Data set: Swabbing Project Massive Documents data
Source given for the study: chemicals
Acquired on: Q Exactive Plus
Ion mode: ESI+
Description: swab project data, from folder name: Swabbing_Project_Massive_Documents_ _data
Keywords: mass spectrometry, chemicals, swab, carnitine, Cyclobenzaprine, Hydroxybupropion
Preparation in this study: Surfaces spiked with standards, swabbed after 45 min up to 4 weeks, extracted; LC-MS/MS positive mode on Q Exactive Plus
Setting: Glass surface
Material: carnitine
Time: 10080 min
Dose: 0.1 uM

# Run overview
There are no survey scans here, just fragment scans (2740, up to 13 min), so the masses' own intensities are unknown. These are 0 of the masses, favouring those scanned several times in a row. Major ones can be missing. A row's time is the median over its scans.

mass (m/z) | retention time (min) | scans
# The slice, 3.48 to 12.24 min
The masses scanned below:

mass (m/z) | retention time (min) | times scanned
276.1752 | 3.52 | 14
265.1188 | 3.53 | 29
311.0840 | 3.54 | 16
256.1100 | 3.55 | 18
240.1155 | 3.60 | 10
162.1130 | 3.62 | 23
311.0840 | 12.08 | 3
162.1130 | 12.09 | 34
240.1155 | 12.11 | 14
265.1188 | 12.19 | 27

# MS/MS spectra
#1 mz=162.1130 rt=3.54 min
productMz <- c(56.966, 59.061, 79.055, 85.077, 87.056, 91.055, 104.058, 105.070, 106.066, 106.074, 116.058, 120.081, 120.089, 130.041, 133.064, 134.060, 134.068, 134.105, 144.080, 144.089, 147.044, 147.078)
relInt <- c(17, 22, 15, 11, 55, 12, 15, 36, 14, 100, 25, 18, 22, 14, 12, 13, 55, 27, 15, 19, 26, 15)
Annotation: Composition C7H16NO3+; not identified further. A better scan would help confirm this. Much of the strong signal is not assigned to this ion.

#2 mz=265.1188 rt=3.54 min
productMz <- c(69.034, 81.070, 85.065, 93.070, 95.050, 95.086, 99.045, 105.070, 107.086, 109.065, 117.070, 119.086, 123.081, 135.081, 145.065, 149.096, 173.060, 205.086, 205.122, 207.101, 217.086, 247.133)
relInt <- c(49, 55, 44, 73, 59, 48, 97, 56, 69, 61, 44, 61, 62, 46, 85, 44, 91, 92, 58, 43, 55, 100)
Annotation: Tentative composition C13H17N2O4+. Estimated probability 0.60.
Peaks:
- m/z 207.101 C12H15O3+ (CH2N2O lost)
- m/z 205.086 C12H13O3+ (CH4N2O lost)
- m/z 173.060 C11H9O2+ (C2H8N2O2 lost)
- m/z 149.096 C10H13O+
- m/z 145.065 C10H9O+
- m/z 135.081 C9H11O+
- m/z 123.081 C8H11O+
- m/z 119.086 C9H11+
- m/z 117.070 C9H9+
- m/z 109.065 C7H9O+
- m/z 107.086 C8H11+
- m/z 105.070 C8H9+
- m/z 99.045 C5H7O2+
- m/z 95.086 C7H11+
- m/z 95.050 C6H7O+
- m/z 93.070 C7H9+
- m/z 85.065 C5H9O+
- m/z 81.070 C6H9+
- m/z 69.034 C4H5O+

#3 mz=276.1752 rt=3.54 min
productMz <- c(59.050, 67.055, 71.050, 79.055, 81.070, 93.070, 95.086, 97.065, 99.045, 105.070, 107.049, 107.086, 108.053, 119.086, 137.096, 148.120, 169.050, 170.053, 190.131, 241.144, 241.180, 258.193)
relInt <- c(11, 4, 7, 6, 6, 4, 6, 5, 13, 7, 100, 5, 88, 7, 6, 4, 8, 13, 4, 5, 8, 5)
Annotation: Tentative composition C20H22N+. This spectrum alone may not be enough to confirm it. Much of the strong signal is not assigned to this ion.

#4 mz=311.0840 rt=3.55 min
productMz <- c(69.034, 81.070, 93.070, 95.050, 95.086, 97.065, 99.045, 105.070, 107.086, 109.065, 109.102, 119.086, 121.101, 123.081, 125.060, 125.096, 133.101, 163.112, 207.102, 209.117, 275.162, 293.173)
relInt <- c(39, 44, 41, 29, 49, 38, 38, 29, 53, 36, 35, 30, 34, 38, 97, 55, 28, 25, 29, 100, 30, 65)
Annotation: Tentatively Sulfadimethoxine, COc1cc(NS(=O)(=O)c2ccc(N)cc2)nc(OC)n1 or a related isomer (C12H14N4O4S, [M+H]+). A better scan would help confirm this. Estimated probability 0.61.
Peaks:
- m/z 209.117 C10H15N3O2+•
- m/z 207.102 C10H13N3O2+•
- m/z 133.101 C10H13+
- m/z 125.096 C8H13O+
- m/z 125.060 C7H9O2+
- m/z 123.081 C8H11O+
- m/z 119.086 C9H11+
- m/z 109.102 C8H13+
- m/z 109.065 C7H9O+
- m/z 107.086 C8H11+
- m/z 105.070 C8H9+
- m/z 99.045 C5H7O2+
- m/z 97.065 C6H9O+
- m/z 95.086 C7H11+
- m/z 95.050 C6H7O+
- m/z 93.070 C7H9+
- m/z 81.070 C6H9+
- m/z 69.034 C4H5O+
Ranked candidates for C12H14N4O4S [M+H]+:
- Sulfadimethoxine, COc1cc(NS(=O)(=O)c2ccc(N)cc2)nc(OC)n1 (27%)
- Sulfadoxine, COc1ncnc(NS(=O)(=O)c2ccc(N)cc2)c1OC (6%)
- sulphamoprine, COc1cc(OC)nc(NS(=O)(=O)c2ccc(N)cc2)n1 (4%)
- none of these (63%)

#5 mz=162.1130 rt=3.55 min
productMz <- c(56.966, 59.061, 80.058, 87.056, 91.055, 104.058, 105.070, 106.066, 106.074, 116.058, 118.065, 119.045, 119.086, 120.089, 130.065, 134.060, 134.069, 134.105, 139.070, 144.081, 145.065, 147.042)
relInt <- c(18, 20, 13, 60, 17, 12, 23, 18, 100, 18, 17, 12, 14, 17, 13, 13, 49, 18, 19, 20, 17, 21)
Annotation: Composition C7H16NO3+; not identified further. Much of the strong signal is not assigned to this ion.

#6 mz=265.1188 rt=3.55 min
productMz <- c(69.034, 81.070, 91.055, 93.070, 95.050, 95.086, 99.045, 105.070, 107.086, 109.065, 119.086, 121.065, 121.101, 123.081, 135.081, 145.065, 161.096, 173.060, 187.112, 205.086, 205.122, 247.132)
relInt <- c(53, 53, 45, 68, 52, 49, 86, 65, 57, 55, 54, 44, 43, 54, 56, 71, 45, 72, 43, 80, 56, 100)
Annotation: Tentative composition C13H17N2O4+. Estimated probability 0.60.
Peaks:
- m/z 205.086 C12H13O3+ (CH4N2O lost)
- m/z 173.060 C11H9O2+ (C2H8N2O2 lost)
- m/z 161.096 C11H13O+
- m/z 145.065 C10H9O+
- m/z 135.081 C9H11O+
- m/z 123.081 C8H11O+
- m/z 121.065 C8H9O+
- m/z 119.086 C9H11+
- m/z 109.065 C7H9O+
- m/z 107.086 C8H11+
- m/z 105.070 C8H9+
- m/z 99.045 C5H7O2+
- m/z 95.086 C7H11+
- m/z 95.050 C6H7O+
- m/z 93.070 C7H9+
- m/z 91.055 C7H7+
- m/z 81.070 C6H9+
- m/z 69.034 C4H5O+

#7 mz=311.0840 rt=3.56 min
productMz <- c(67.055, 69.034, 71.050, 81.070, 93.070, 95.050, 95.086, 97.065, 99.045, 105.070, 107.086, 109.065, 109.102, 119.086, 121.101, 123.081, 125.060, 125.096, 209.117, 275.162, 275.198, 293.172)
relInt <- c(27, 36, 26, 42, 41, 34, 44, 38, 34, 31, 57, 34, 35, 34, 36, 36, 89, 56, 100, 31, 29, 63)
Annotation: Tentatively Sulfadimethoxine, COc1cc(NS(=O)(=O)c2ccc(N)cc2)nc(OC)n1 or a related isomer (C12H14N4O4S, [M+H]+). A better scan would help confirm this. Estimated probability 0.62.
Peaks:
- m/z 209.117 C10H15N3O2+•
- m/z 125.096 C8H13O+
- m/z 125.060 C7H9O2+
- m/z 123.081 C8H11O+
- m/z 119.086 C9H11+
- m/z 109.102 C8H13+
- m/z 109.065 C7H9O+
- m/z 107.086 C8H11+
- m/z 105.070 C8H9+
- m/z 99.045 C5H7O2+
- m/z 97.065 C6H9O+
- m/z 95.086 C7H11+
- m/z 95.050 C6H7O+
- m/z 93.070 C7H9+
- m/z 81.070 C6H9+
- m/z 71.050 C4H7O+
- m/z 69.034 C4H5O+
- m/z 67.055 C5H7+
Ranked candidates for C12H14N4O4S [M+H]+:
- Sulfadimethoxine, COc1cc(NS(=O)(=O)c2ccc(N)cc2)nc(OC)n1 (27%)
- Sulfadoxine, COc1ncnc(NS(=O)(=O)c2ccc(N)cc2)c1OC (6%)
- sulphamoprine, COc1cc(OC)nc(NS(=O)(=O)c2ccc(N)cc2)n1 (4%)
- none of these (63%)

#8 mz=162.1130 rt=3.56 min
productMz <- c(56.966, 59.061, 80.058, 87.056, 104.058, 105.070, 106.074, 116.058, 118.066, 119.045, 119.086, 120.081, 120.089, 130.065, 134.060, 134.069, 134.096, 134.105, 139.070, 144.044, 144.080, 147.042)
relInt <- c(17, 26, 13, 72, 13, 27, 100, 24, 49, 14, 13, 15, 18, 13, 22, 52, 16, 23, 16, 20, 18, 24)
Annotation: Composition C7H16NO3+; not identified further. Much of the strong signal is not assigned to this ion.

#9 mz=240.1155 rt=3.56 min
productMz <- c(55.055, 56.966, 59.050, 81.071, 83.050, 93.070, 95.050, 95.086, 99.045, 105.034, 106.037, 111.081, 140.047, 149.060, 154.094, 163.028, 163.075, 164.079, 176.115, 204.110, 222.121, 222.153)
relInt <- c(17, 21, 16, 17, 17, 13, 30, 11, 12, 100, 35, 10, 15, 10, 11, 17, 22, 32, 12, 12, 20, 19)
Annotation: Tentative composition C13H19ClNO+. Estimated probability 0.53.
Peaks:
- m/z 111.081 C7H11O+
- m/z 105.034 C7H5O+
- m/z 95.086 C7H11+
- m/z 95.050 C6H7O+
- m/z 93.070 C7H9+
- m/z 83.050 C5H7O+
- m/z 81.071 C6H9+
- m/z 59.050 C3H7O+
- m/z 55.055 C4H7+
Ranked candidates for C13H18ClNO [M+H]+:
- N-(6-chlorohexyl)benzamide, O=C(NCCCCCCCl)c1ccccc1 (16%)
- none of these (84%)

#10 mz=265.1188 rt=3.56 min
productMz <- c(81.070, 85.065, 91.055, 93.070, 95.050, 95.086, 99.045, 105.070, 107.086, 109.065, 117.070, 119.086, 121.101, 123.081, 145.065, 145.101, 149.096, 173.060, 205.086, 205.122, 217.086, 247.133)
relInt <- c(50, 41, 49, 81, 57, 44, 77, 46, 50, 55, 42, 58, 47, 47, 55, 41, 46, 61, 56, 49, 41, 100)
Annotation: Tentative composition C13H17N2O4+. Estimated probability 0.60.
Peaks:
- m/z 205.086 C12H13O3+ (CH4N2O lost)
- m/z 173.060 C11H9O2+ (C2H8N2O2 lost)
- m/z 149.096 C10H13O+
- m/z 145.101 C11H13+
- m/z 145.065 C10H9O+
- m/z 123.081 C8H11O+
- m/z 119.086 C9H11+
- m/z 117.070 C9H9+
- m/z 109.065 C7H9O+
- m/z 107.086 C8H11+
- m/z 105.070 C8H9+
- m/z 99.045 C5H7O2+
- m/z 95.086 C7H11+
- m/z 95.050 C6H7O+
- m/z 93.070 C7H9+
- m/z 91.055 C7H7+
- m/z 85.065 C5H9O+
- m/z 81.070 C6H9+

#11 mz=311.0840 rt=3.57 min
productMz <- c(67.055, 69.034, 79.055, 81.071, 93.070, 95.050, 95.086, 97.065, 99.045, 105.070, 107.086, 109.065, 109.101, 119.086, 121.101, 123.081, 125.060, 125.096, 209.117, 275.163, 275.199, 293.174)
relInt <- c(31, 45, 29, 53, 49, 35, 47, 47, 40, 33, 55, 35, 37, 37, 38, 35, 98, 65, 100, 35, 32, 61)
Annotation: Tentatively Sulfadimethoxine, COc1cc(NS(=O)(=O)c2ccc(N)cc2)nc(OC)n1 or a related isomer (C12H14N4O4S, [M+H]+). A better scan would help confirm this. Estimated probability 0.68.
Peaks:
- m/z 209.117 C10H15N3O2+•
- m/z 125.096 C8H13O+
- m/z 125.060 C7H9O2+
- m/z 123.081 C8H11O+
- m/z 119.086 C9H11+
- m/z 109.101 C8H13+
- m/z 109.065 C7H9O+
- m/z 107.086 C8H11+
- m/z 105.070 C8H9+
- m/z 99.045 C5H7O2+
- m/z 97.065 C6H9O+
- m/z 95.086 C7H11+
- m/z 95.050 C6H7O+
- m/z 93.070 C7H9+
- m/z 81.071 C6H9+
- m/z 79.055 C6H7+
- m/z 69.034 C4H5O+
- m/z 67.055 C5H7+
Ranked candidates for C12H14N4O4S [M+H]+:
- Sulfadimethoxine, COc1cc(NS(=O)(=O)c2ccc(N)cc2)nc(OC)n1 (31%)
- Sulfadoxine, COc1ncnc(NS(=O)(=O)c2ccc(N)cc2)c1OC (6%)
- sulphamoprine, COc1cc(OC)nc(NS(=O)(=O)c2ccc(N)cc2)n1 (5%)
- none of these (58%)

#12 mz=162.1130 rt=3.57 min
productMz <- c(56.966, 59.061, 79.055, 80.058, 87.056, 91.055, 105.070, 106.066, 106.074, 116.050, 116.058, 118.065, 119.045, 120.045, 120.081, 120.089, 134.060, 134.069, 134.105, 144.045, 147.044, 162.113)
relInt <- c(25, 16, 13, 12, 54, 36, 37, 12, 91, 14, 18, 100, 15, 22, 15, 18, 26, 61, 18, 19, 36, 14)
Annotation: Composition C7H16NO3+; not identified further. Much of the strong signal is not assigned to this ion.

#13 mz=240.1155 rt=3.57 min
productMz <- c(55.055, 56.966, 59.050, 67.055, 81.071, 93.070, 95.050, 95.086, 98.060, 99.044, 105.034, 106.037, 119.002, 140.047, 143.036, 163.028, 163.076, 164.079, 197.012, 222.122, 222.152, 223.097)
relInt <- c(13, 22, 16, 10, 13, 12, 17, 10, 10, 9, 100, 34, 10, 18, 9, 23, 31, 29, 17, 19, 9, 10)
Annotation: Tentative composition C13H19ClNO+. Estimated probability 0.54. Class: Benzene and substituted derivatives.
Peaks:
- m/z 105.034 C7H5O+
- m/z 98.060 C5H8NO+
- m/z 95.086 C7H11+
- m/z 95.050 C6H7O+
- m/z 93.070 C7H9+
- m/z 81.071 C6H9+
- m/z 67.055 C5H7+
- m/z 59.050 C3H7O+
- m/z 55.055 C4H7+
Ranked candidates for C13H18ClNO [M+H]+:
- N-(6-chlorohexyl)benzamide, O=C(NCCCCCCCl)c1ccccc1 (18%)
- none of these (82%)

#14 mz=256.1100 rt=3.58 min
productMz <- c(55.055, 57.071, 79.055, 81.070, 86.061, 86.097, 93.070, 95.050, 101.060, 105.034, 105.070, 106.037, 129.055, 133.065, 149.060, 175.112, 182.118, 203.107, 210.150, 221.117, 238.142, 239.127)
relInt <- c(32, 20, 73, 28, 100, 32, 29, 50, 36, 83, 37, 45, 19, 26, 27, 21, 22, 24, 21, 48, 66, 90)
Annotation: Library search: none. Formula: undetermined. By mass alone: 105.070 C8H9+, 95.050 C6H7O+, 93.070 C7H9+, 86.097 C5H12N+, 86.061 C4H8NO+, 81.070 C6H9+, 79.055 C6H7+, 57.071 C4H9+, 55.055 C4H7+. Commonly read as 86.097 (leucine or isoleucine immonium), though other structures fit.

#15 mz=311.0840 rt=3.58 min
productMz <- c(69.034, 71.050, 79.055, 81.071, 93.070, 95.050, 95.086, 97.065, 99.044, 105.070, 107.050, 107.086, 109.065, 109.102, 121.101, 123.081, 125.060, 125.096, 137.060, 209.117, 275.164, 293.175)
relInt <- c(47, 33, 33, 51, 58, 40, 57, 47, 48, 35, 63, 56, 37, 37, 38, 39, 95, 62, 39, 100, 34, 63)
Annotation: Tentatively Sulfadimethoxine, COc1cc(NS(=O)(=O)c2ccc(N)cc2)nc(OC)n1 or a related isomer (C12H14N4O4S, [M+H]+). A better scan would help confirm this. Estimated probability 0.63.
Peaks:
- m/z 209.117 C10H15N3O2+•
- m/z 137.060 C8H9O2+
- m/z 125.096 C8H13O+
- m/z 125.060 C7H9O2+
- m/z 123.081 C8H11O+
- m/z 109.102 C8H13+
- m/z 109.065 C7H9O+
- m/z 107.086 C8H11+
- m/z 107.050 C7H7O+
- m/z 105.070 C8H9+
- m/z 99.044 C5H7O2+
- m/z 97.065 C6H9O+
- m/z 95.086 C7H11+
- m/z 95.050 C6H7O+
- m/z 93.070 C7H9+
- m/z 81.071 C6H9+
- m/z 79.055 C6H7+
- m/z 71.050 C4H7O+
- m/z 69.034 C4H5O+
Ranked candidates for C12H14N4O4S [M+H]+:
- Sulfadimethoxine, COc1cc(NS(=O)(=O)c2ccc(N)cc2)nc(OC)n1 (27%)
- Sulfadoxine, COc1ncnc(NS(=O)(=O)c2ccc(N)cc2)c1OC (6%)
- sulphamoprine, COc1cc(OC)nc(NS(=O)(=O)c2ccc(N)cc2)n1 (4%)
- none of these (63%)

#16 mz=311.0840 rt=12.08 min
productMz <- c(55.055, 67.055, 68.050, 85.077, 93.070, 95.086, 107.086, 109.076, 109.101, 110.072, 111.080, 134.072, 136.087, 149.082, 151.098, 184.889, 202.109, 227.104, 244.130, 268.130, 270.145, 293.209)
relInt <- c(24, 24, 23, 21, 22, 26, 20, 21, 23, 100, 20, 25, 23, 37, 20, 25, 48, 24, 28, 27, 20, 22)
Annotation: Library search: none. Formula: undetermined. By mass alone: 109.101 C8H13+, 109.076 C6H9N2+, 107.086 C8H11+, 95.086 C7H11+, 93.070 C7H9+, 85.077 C4H9N2+, 68.050 C4H6N+, 67.055 C5H7+, 55.055 C4H7+.

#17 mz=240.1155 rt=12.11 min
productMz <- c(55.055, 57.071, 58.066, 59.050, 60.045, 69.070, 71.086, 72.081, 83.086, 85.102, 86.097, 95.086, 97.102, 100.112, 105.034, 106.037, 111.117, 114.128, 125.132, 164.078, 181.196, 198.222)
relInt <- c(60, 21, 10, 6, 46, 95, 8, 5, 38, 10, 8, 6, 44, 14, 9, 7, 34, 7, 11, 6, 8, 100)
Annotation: C13H19ClNO+; most likely C13H18ClNO as [M+H]+. No structure assigned. A better scan would help confirm this. Estimated probability 0.73.
Peaks:
- m/z 125.132 C9H17+
- m/z 114.128 C7H16N+
- m/z 111.117 C8H15+
- m/z 105.034 C7H5O+
- m/z 100.112 C6H14N+
- m/z 97.102 C7H13+
- m/z 95.086 C7H11+
- m/z 86.097 C5H12N+
- m/z 85.102 C6H13+
- m/z 83.086 C6H11+
- m/z 72.081 C4H10N+
- m/z 71.086 C5H11+
- m/z 69.070 C5H9+
- m/z 60.045 C2H6NO+
- m/z 59.050 C3H7O+
- m/z 58.066 C3H8N+
- m/z 57.071 C4H9+
- m/z 55.055 C4H7+

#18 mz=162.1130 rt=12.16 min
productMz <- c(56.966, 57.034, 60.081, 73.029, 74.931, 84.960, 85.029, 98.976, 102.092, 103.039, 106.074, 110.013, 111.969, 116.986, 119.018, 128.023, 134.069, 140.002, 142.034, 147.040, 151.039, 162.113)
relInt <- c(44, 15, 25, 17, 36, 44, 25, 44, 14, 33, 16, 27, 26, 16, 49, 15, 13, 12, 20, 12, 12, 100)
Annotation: Composition C7H16NO3+; not identified further. Much of the strong signal is not assigned to this ion.

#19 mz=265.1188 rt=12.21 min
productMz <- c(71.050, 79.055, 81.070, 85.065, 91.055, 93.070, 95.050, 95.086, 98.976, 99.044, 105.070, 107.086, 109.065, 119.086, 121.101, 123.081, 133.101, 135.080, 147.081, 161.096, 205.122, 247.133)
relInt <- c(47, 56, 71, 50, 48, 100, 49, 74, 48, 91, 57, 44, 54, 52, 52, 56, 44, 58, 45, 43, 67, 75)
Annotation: Tentative composition C13H17N2O4+. A better scan would help confirm this. Estimated probability 0.83.
Peaks:
- m/z 161.096 C11H13O+
- m/z 147.081 C10H11O+
- m/z 135.080 C9H11O+
- m/z 133.101 C10H13+
- m/z 123.081 C8H11O+
- m/z 119.086 C9H11+
- m/z 109.065 C7H9O+
- m/z 107.086 C8H11+
- m/z 105.070 C8H9+
- m/z 99.044 C5H7O2+
- m/z 95.086 C7H11+
- m/z 95.050 C6H7O+
- m/z 93.070 C7H9+
- m/z 91.055 C7H7+
- m/z 85.065 C5H9O+
- m/z 81.070 C6H9+
- m/z 79.055 C6H7+
- m/z 71.050 C4H7O+
Ranked candidates for C13H16N2O4 [M+H]+:
- Phenylacetylglutamine, NC(=O)CCC(NC(=O)Cc1ccccc1)C(=O)O (17%)
- none of these (83%)

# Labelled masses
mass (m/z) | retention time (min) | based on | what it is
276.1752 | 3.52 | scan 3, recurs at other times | tentatively C20H22N+ (the spectrum may be mixed) (perhaps background, or a peak's tail)
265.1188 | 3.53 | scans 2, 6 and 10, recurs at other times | tentatively C13H17N2O4+ (perhaps background, or a peak's tail)
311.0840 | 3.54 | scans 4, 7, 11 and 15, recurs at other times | tentatively Sulfadimethoxine or an isomer, C12H14N4O4S [M+H]+, often an added standard (perhaps background, or a peak's tail)
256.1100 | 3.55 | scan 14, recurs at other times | unknown (perhaps background, or a peak's tail)
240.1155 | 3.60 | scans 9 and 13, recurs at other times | tentatively C13H19ClNO+ (perhaps background, or a peak's tail)
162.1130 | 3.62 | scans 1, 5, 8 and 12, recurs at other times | probably C7H16NO3+ (the spectrum may be mixed) (perhaps background, or a peak's tail)
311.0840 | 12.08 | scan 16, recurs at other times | unknown (perhaps background, or a peak's tail)
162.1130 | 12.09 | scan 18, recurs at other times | probably C7H16NO3+ (the spectrum may be mixed) (perhaps background, or a peak's tail)
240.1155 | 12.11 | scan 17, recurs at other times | probably C13H18ClNO [M+H]+ (perhaps background, or a peak's tail)
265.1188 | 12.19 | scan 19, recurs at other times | tentatively C13H17N2O4+ (perhaps background, or a peak's tail)